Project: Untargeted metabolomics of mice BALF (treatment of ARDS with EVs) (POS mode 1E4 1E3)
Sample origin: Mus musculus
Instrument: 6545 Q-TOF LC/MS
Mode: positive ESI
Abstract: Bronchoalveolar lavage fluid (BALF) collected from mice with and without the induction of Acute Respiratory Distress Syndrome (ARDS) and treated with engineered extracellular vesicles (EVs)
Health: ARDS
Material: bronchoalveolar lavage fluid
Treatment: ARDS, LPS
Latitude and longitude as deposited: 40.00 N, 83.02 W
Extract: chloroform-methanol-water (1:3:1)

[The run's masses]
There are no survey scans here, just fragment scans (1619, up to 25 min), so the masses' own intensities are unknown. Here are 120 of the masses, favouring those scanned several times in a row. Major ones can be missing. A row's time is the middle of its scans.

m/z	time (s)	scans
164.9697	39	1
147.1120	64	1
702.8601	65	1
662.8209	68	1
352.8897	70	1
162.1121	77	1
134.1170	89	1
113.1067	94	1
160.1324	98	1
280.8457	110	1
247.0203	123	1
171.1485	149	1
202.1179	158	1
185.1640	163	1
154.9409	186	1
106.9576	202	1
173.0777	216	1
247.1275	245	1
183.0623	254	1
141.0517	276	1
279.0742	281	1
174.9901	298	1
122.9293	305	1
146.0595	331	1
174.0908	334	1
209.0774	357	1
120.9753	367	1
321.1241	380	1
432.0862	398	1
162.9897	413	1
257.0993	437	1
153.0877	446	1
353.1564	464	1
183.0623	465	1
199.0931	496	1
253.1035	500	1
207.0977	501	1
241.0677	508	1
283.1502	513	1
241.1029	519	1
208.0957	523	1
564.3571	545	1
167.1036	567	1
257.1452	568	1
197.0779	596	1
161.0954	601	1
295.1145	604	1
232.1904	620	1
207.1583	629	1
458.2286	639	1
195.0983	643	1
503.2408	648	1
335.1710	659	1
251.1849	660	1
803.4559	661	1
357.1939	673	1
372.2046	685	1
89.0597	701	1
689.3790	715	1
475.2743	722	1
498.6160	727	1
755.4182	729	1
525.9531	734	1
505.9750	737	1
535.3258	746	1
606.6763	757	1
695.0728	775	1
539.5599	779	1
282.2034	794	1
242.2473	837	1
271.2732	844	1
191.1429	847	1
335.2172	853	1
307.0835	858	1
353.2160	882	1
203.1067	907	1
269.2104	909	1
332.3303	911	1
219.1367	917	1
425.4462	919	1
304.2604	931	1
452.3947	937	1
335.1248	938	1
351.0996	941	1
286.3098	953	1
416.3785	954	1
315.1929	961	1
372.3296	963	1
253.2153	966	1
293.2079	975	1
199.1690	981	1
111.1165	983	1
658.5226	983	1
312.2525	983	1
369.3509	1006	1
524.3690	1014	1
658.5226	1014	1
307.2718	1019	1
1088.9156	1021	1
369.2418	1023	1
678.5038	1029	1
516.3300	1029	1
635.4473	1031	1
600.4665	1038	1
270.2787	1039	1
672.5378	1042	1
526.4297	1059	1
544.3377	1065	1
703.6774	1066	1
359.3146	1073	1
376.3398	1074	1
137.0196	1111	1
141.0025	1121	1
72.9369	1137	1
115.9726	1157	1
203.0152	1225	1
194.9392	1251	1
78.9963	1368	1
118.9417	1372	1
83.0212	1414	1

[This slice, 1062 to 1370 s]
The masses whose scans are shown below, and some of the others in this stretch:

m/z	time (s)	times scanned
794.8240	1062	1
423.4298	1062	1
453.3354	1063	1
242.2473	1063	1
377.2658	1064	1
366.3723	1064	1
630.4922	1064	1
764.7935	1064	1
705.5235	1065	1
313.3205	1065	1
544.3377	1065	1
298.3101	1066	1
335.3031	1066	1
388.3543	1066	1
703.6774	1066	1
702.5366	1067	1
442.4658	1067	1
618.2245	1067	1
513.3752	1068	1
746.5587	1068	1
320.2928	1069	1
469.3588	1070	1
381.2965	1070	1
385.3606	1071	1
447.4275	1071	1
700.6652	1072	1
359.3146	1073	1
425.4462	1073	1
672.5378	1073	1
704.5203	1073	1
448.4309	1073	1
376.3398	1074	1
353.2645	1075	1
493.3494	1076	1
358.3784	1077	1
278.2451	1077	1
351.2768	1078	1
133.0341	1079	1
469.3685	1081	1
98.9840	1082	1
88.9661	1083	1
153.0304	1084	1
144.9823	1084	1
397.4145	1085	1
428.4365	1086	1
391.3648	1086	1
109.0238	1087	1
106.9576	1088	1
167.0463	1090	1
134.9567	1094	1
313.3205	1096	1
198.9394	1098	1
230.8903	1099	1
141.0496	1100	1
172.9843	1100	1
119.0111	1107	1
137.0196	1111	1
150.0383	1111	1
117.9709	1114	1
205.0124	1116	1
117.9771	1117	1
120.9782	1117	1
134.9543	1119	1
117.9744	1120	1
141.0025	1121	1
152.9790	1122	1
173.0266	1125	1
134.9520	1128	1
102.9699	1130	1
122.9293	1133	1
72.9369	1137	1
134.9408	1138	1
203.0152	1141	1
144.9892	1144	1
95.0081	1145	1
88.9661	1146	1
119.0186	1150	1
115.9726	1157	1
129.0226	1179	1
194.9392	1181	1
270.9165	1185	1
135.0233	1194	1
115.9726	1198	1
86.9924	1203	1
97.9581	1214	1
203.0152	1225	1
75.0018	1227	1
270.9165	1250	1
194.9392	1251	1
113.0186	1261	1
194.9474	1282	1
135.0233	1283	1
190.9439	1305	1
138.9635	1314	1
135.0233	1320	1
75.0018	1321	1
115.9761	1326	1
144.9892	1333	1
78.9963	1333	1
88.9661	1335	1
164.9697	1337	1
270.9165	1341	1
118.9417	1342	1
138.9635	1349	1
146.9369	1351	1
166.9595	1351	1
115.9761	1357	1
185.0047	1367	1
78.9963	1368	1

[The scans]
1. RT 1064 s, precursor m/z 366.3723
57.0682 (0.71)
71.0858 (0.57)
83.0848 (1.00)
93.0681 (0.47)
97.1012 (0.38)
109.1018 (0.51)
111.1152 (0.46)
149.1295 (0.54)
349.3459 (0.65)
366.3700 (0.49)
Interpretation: Probably FA 24:1 amide, C24H47NO, as [M+H]+.
Annotated peaks: m/z 71.0858 C5H11+; m/z 83.0848 C6H11+; m/z 97.1012 C7H13+; m/z 109.1018 C8H13+; m/z 111.1152 C8H15+; m/z 349.3459 C24H45O+ (NH3 lost); m/z 366.3700 precursor

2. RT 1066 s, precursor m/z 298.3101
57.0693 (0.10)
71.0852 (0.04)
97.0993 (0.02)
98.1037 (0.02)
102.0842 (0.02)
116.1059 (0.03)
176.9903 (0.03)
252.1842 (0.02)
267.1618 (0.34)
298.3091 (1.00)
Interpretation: Ion formula probably C19H40NO+.

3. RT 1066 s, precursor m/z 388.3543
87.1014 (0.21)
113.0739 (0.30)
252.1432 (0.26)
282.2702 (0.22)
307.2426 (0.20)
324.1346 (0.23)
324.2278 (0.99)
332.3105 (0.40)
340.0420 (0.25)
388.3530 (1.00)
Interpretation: Appears at about the same time as scan 1, and the two masses fit one molecule, C24H47NO, as [M+H]+ there and [M+Na]+ here. So this ion is probably C24H47NNaO+.

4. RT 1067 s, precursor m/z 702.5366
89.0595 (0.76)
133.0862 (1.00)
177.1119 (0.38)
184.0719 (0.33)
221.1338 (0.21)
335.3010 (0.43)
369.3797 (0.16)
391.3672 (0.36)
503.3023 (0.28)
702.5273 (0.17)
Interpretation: No confident formula. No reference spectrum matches.

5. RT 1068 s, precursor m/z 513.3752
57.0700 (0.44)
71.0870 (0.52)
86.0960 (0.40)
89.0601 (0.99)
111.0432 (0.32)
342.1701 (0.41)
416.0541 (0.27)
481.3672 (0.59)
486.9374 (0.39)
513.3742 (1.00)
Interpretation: No confident formula. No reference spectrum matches.

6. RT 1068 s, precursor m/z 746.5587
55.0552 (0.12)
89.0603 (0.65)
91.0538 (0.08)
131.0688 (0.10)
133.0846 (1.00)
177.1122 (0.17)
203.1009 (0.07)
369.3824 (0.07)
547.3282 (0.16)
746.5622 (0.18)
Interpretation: Ion C37H80NO13+, likely [M+NH4]+ of C37H76O13; structure open.
Candidates for C37H76O13 [M+NH4]+, with the chance of each: CCCCCCCCCCCCCOCCOCCOCCOCCOCCOCCOCCOCCOCCOCCOCCOCCO 0.22; something else 0.78
Annotated peaks: m/z 89.0603 C4H9O2+; m/z 91.0538 C7H7+; m/z 131.0688 C6H11O3+; m/z 133.0846 C6H13O3+; m/z 177.1122 C8H17O4+; m/z 547.3282 C24H51O13+; m/z 746.5622 precursor

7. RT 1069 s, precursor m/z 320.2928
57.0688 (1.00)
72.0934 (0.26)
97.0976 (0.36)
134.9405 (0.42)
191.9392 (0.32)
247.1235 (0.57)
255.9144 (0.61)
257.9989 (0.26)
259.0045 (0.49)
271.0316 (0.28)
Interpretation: Ion formula probably C19H39NNaO+. Another ion of the same compound would help confirm this. Much of the strong signal is not assigned to this ion.

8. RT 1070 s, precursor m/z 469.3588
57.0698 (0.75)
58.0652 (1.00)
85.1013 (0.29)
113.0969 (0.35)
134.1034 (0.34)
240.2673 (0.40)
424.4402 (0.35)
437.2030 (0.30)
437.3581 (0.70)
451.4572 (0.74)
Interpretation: No confident formula. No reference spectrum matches.

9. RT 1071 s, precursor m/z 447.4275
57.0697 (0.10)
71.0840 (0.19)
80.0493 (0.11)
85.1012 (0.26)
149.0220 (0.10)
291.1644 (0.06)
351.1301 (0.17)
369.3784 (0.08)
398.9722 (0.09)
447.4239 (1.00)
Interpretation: Ion formula probably C27H56N2NaO+. Another ion of the same compound would help confirm this.

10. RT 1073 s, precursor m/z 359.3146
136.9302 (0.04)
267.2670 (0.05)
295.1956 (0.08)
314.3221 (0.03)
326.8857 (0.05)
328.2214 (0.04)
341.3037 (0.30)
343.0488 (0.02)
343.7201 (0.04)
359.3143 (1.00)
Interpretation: Ion C21H43O4+, likely [M+H]+ of C21H42O4; structure open.
Annotated peaks: m/z 267.2670 C18H35O+ (C3H8O3 lost); m/z 341.3037 C21H41O3+ (H2O lost); m/z 359.3143 precursor

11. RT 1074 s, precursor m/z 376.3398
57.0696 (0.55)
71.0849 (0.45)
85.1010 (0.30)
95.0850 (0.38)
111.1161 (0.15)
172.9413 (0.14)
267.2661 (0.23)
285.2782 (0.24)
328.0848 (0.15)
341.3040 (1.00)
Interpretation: Appears at about the same time as scan 10, and together they fit one molecule, C21H42O4, as [M+H]+ there and [M+NH4]+ here. A weak lead: MG 18:0, C21H42O4, [M+NH4]+.
Annotated peaks: m/z 57.0696 C4H9+; m/z 71.0849 C5H11+; m/z 85.1010 C6H13+; m/z 95.0850 C7H11+; m/z 111.1161 C8H15+; m/z 267.2661 C18H35O+; m/z 285.2782 C18H37O2+ (C3H9NO2 lost); m/z 341.3040 C21H41O3+ (H2O + NH3 lost)

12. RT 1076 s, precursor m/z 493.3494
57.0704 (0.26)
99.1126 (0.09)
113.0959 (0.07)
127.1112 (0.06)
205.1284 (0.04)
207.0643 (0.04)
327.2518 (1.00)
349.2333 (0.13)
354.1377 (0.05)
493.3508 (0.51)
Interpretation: Ion formula probably C27H50NaO6+.
Annotated peaks: m/z 57.0704 C4H9+; m/z 113.0959 C7H13O+; m/z 127.1112 C8H15O+; m/z 327.2518 C19H35O4+; m/z 349.2333 C19H34NaO4+; m/z 493.3508 precursor

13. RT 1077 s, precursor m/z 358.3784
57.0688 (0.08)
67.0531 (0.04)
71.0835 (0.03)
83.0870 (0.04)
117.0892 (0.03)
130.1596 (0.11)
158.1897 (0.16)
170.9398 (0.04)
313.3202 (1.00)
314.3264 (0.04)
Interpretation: Mass differences fit C2H7N to 313.3202. Candidate ion formulas, none certain: C21H48N3O+, score 0.11. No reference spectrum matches.

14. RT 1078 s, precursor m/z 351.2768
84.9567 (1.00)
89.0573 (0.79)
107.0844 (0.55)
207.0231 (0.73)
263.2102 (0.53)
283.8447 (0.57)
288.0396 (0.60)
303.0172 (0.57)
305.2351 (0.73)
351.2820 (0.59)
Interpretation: Mass differences fit C2H6O to 305.2351. No confident formula. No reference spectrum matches.

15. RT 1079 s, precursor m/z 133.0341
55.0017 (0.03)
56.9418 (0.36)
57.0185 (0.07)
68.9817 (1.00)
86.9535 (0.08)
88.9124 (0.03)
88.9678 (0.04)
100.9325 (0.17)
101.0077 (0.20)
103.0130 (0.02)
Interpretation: Reads as magnesium adduct ion (MgC3H9O4+).

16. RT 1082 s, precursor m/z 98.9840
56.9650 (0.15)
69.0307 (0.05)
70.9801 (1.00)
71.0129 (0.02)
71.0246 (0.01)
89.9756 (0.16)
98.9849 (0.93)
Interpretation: Reads as inorganic or metal-containing ion.

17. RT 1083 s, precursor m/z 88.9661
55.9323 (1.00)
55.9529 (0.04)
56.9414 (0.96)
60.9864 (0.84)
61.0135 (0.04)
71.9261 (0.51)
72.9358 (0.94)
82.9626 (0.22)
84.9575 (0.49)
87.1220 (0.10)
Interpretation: Reads as inorganic or metal-containing ion.

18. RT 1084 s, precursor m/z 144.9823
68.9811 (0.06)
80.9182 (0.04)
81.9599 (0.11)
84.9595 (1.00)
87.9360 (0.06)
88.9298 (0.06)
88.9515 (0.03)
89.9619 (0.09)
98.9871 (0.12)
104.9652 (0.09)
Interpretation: Reads as inorganic or metal-containing ion.

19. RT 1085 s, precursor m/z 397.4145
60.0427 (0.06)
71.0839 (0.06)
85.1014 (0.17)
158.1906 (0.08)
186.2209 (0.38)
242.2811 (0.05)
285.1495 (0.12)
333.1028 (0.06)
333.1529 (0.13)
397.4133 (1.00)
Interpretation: Ion formula probably C25H53N2O+.

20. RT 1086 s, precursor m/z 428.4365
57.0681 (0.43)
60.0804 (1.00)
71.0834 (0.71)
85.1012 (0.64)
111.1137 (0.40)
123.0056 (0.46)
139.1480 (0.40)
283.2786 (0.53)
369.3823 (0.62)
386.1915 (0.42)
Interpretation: No confident formula. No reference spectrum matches.

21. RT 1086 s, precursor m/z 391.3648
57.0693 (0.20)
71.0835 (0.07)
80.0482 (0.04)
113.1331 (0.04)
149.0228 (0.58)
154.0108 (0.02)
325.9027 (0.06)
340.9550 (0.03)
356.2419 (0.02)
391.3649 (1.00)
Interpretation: Ion formula probably C23H48N2NaO+. Another ion of the same compound would help confirm this.

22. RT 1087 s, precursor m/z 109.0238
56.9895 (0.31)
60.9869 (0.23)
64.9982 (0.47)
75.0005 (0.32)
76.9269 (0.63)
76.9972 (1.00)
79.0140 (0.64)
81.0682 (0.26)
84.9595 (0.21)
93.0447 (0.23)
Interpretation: Mass differences fit CH2O to 79.0140, CH4O to 76.9972. No confident formula. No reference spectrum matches.

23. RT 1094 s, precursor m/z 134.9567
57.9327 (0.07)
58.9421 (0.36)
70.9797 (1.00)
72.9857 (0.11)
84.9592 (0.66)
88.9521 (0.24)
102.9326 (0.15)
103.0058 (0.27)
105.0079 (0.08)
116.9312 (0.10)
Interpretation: Reads as inorganic or metal-containing ion.

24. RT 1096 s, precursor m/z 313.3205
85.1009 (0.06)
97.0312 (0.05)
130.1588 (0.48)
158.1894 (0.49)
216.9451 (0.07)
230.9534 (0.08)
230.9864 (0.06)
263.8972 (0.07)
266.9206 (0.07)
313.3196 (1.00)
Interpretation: Ion C19H41N2O+, likely [M+H]+ of C19H40N2O; structure open.
Annotated peaks: m/z 85.1009 C6H13+; m/z 130.1588 C8H20N+; m/z 158.1894 C10H24N+; m/z 313.3196 precursor

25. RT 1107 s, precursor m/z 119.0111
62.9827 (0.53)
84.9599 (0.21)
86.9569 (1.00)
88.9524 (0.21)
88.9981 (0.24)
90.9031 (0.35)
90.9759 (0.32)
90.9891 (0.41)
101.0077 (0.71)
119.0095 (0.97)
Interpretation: Reads as inorganic or metal-containing ion.

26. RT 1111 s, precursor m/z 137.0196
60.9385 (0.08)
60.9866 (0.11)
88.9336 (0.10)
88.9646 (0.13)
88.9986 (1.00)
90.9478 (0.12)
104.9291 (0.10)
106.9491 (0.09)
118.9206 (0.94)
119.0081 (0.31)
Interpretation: Reads as inorganic or metal-containing ion.

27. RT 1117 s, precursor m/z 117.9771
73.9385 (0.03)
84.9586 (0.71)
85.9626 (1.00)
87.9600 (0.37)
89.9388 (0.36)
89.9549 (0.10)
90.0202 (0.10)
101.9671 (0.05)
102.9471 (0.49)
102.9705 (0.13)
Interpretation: Reads as inorganic or metal-containing ion.

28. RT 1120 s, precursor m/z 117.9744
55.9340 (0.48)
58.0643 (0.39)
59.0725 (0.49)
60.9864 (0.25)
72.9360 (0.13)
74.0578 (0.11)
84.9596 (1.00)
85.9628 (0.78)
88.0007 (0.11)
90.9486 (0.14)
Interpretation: Reads as inorganic or metal-containing ion.

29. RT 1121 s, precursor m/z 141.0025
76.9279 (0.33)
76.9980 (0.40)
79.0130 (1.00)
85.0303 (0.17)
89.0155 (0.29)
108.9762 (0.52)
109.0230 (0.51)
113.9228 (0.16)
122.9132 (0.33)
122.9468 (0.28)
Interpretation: Mass differences fit CH4O to 108.9762. No confident formula. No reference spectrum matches.

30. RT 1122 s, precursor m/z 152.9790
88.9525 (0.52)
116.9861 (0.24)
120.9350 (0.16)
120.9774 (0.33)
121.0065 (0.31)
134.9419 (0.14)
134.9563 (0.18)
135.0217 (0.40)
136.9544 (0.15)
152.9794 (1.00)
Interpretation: Reads as inorganic or metal-containing ion.

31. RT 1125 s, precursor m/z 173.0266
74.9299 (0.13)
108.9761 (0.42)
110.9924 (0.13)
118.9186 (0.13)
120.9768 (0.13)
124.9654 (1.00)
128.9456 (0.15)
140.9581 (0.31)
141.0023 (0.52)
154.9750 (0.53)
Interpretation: Reads as inorganic or metal-containing ion.

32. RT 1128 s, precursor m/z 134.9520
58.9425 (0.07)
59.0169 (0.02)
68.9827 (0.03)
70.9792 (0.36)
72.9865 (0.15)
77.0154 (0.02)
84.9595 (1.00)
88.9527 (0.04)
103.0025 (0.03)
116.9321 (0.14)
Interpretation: Reads as inorganic or metal-containing ion.

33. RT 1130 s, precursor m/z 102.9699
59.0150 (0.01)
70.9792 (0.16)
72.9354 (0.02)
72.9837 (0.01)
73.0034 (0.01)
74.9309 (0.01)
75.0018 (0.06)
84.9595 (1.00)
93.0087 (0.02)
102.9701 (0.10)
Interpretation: Reads as inorganic or metal-containing ion.

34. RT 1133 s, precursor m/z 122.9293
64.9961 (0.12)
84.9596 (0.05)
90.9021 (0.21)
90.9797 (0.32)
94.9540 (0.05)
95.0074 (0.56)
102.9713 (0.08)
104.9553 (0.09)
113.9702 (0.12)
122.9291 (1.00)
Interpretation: Reads as inorganic or metal-containing ion.

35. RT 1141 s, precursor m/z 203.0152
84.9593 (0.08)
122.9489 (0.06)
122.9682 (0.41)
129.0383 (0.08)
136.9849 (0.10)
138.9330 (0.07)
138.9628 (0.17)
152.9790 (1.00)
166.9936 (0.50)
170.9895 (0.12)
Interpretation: Reads as inorganic or metal-containing ion.

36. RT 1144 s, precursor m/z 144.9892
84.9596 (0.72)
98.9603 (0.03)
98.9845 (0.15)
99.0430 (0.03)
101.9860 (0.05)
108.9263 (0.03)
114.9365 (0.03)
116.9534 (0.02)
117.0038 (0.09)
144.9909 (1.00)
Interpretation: Reads as inorganic or metal-containing ion.

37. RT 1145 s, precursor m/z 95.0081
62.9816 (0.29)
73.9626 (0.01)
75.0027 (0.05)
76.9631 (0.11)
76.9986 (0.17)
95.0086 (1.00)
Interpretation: Mass differences fit H2O to 76.9986, HF to 75.0027, CH4O to 62.9816. No confident formula. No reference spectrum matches.

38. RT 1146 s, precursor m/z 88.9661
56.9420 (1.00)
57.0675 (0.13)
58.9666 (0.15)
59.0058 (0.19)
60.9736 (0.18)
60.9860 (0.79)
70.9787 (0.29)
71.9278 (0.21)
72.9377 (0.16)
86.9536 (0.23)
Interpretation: Reads as inorganic or metal-containing ion.

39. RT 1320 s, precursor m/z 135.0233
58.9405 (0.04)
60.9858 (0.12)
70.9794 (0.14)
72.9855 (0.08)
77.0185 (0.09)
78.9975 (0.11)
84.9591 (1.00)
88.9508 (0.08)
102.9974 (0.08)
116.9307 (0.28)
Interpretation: Reads as inorganic or metal-containing ion.

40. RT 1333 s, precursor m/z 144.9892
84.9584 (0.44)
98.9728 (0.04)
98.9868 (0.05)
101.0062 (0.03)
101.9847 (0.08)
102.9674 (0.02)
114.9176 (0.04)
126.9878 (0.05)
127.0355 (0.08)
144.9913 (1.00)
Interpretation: Reads as inorganic or metal-containing ion.

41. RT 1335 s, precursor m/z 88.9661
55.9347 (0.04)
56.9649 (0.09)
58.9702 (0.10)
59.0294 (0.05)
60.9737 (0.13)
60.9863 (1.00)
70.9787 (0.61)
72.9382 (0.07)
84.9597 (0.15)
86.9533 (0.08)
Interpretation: Reads as inorganic or metal-containing ion.

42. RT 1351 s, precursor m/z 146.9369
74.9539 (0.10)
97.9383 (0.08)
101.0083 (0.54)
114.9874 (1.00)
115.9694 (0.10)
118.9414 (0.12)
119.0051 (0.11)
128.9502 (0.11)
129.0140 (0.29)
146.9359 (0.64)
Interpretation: Reads as inorganic or metal-containing ion.

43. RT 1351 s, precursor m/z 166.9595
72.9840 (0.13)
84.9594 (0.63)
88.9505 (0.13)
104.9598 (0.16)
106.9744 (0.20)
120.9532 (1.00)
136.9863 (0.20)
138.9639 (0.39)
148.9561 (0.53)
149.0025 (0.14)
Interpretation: Reads as inorganic or metal-containing ion.

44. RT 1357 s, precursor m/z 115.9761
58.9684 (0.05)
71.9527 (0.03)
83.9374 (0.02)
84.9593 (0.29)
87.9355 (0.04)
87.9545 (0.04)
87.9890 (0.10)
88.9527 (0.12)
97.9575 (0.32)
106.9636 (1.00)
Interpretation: Reads as inorganic or metal-containing ion.

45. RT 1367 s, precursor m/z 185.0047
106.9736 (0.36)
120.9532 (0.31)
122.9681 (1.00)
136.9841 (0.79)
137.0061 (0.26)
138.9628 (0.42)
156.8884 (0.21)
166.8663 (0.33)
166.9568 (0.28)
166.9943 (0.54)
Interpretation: Reads as inorganic or metal-containing ion.

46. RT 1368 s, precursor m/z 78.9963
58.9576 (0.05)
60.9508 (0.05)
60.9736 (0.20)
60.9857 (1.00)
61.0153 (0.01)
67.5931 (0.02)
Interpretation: Reads as inorganic or metal-containing ion. A better scan would help confirm this.

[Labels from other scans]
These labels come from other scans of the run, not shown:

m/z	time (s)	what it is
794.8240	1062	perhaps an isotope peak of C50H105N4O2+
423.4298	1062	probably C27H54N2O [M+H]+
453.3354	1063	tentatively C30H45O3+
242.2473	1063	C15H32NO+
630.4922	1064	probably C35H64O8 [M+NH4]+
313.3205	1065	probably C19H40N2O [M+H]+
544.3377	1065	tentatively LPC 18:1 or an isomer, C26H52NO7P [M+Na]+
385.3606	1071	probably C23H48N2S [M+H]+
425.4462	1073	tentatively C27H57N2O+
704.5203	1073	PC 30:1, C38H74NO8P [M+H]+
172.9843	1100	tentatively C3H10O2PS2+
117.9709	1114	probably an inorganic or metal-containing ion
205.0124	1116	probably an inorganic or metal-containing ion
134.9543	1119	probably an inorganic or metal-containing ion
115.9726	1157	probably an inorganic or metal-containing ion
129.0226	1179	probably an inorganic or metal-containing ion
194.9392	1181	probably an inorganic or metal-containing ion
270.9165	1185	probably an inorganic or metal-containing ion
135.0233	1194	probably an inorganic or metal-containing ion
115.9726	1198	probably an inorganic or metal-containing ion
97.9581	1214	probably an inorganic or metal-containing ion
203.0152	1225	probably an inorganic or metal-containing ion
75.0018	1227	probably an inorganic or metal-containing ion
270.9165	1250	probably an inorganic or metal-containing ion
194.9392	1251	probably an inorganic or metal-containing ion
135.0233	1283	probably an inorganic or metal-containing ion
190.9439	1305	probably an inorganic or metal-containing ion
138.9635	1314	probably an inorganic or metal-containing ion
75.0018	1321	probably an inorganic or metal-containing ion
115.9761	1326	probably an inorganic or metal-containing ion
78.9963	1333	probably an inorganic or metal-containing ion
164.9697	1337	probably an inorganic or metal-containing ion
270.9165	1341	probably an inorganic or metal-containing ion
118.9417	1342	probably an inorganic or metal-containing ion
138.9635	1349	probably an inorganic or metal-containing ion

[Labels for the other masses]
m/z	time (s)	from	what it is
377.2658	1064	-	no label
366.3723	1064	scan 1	likely FA 24:1 amide, C24H47NO [M+H]+, usually a lab contaminant
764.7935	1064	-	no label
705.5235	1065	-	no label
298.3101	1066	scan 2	tentatively C19H40NO+
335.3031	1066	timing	probably [M+Na]+ of the molecule that gives 313.3205 (C19H40N2O)
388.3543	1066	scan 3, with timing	probably [M+Na]+ of the molecule that gives 366.3723 (likely FA 24:1 amide), usually a lab contaminant
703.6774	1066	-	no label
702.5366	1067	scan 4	no label
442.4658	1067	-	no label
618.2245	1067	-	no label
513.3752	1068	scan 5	no label
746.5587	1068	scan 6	probably C37H76O13 [M+NH4]+
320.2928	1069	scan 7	tentatively C19H39NNaO+ (the spectrum may be mixed)
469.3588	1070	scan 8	no label
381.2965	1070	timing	probably [M+Na]+ of the molecule that gives 376.3398 (tentatively MG 18:0)
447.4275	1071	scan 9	tentatively C27H56N2NaO+
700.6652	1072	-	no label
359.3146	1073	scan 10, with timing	probably [M+H]+ of the molecule that gives 376.3398 (tentatively MG 18:0)
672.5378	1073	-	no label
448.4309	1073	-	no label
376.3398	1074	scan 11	tentatively MG 18:0, C21H42O4 [M+NH4]+
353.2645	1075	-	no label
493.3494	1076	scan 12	tentatively C27H50NaO6+
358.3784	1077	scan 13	no label
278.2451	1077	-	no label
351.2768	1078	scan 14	no label
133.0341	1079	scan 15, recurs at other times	probably a magnesium adduct ion (perhaps background, or a peak's tail)
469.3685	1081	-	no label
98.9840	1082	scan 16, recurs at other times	probably an inorganic or metal-containing ion (perhaps background, or a peak's tail)
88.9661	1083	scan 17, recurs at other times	probably an inorganic or metal-containing ion (perhaps background, or a peak's tail)
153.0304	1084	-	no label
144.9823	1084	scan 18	probably an inorganic or metal-containing ion
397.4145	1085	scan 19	tentatively C25H53N2O+
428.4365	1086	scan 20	no label
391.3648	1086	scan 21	tentatively C23H48N2NaO+
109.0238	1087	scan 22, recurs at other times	no label (perhaps background, or a peak's tail)
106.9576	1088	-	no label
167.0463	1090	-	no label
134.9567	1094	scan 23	probably an inorganic or metal-containing ion
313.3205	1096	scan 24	probably C19H40N2O [M+H]+
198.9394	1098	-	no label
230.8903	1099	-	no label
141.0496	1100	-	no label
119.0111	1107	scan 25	probably an inorganic or metal-containing ion
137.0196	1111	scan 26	probably an inorganic or metal-containing ion
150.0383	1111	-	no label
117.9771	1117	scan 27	probably an inorganic or metal-containing ion
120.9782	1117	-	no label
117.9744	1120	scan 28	probably an inorganic or metal-containing ion
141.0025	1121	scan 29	no label
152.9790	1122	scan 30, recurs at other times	probably an inorganic or metal-containing ion (perhaps background, or a peak's tail)
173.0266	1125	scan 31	probably an inorganic or metal-containing ion
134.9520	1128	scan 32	probably an inorganic or metal-containing ion
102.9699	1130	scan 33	probably an inorganic or metal-containing ion
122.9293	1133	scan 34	probably an inorganic or metal-containing ion
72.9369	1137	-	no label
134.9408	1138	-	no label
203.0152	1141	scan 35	probably an inorganic or metal-containing ion
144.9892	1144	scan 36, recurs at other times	probably an inorganic or metal-containing ion (perhaps background, or a peak's tail)
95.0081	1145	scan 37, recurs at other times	no label (perhaps background, or a peak's tail)
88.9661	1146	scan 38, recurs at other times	probably an inorganic or metal-containing ion (perhaps background, or a peak's tail)
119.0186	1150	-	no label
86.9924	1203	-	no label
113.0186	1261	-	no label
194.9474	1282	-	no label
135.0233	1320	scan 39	probably an inorganic or metal-containing ion
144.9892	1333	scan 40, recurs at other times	probably an inorganic or metal-containing ion (perhaps background, or a peak's tail)
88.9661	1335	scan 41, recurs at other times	probably an inorganic or metal-containing ion (perhaps background, or a peak's tail)
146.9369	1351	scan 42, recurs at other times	probably an inorganic or metal-containing ion (perhaps background, or a peak's tail)
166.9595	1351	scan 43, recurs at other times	probably an inorganic or metal-containing ion (perhaps background, or a peak's tail)
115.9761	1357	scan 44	probably an inorganic or metal-containing ion
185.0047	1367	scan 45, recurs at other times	probably an inorganic or metal-containing ion (perhaps background, or a peak's tail)
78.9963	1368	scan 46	probably an inorganic or metal-containing ion

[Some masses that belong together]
- At 1064 s, 2 masses probably come from one molecule, likely FA 24:1 amide (C24H47NO), usually a lab contaminant: 366.3723 [M+H]+ and 388.3543 [M+Na]+.
- At 1065 s, 2 masses probably come from one molecule, C19H40N2O: 313.3205 [M+H]+ and 335.3031 [M+Na]+.
- At 1074 s, 3 masses probably come from one molecule, tentatively MG 18:0 (C21H42O4): 376.3398 [M+NH4]+, 359.3146 [M+H]+ and 381.2965 [M+Na]+.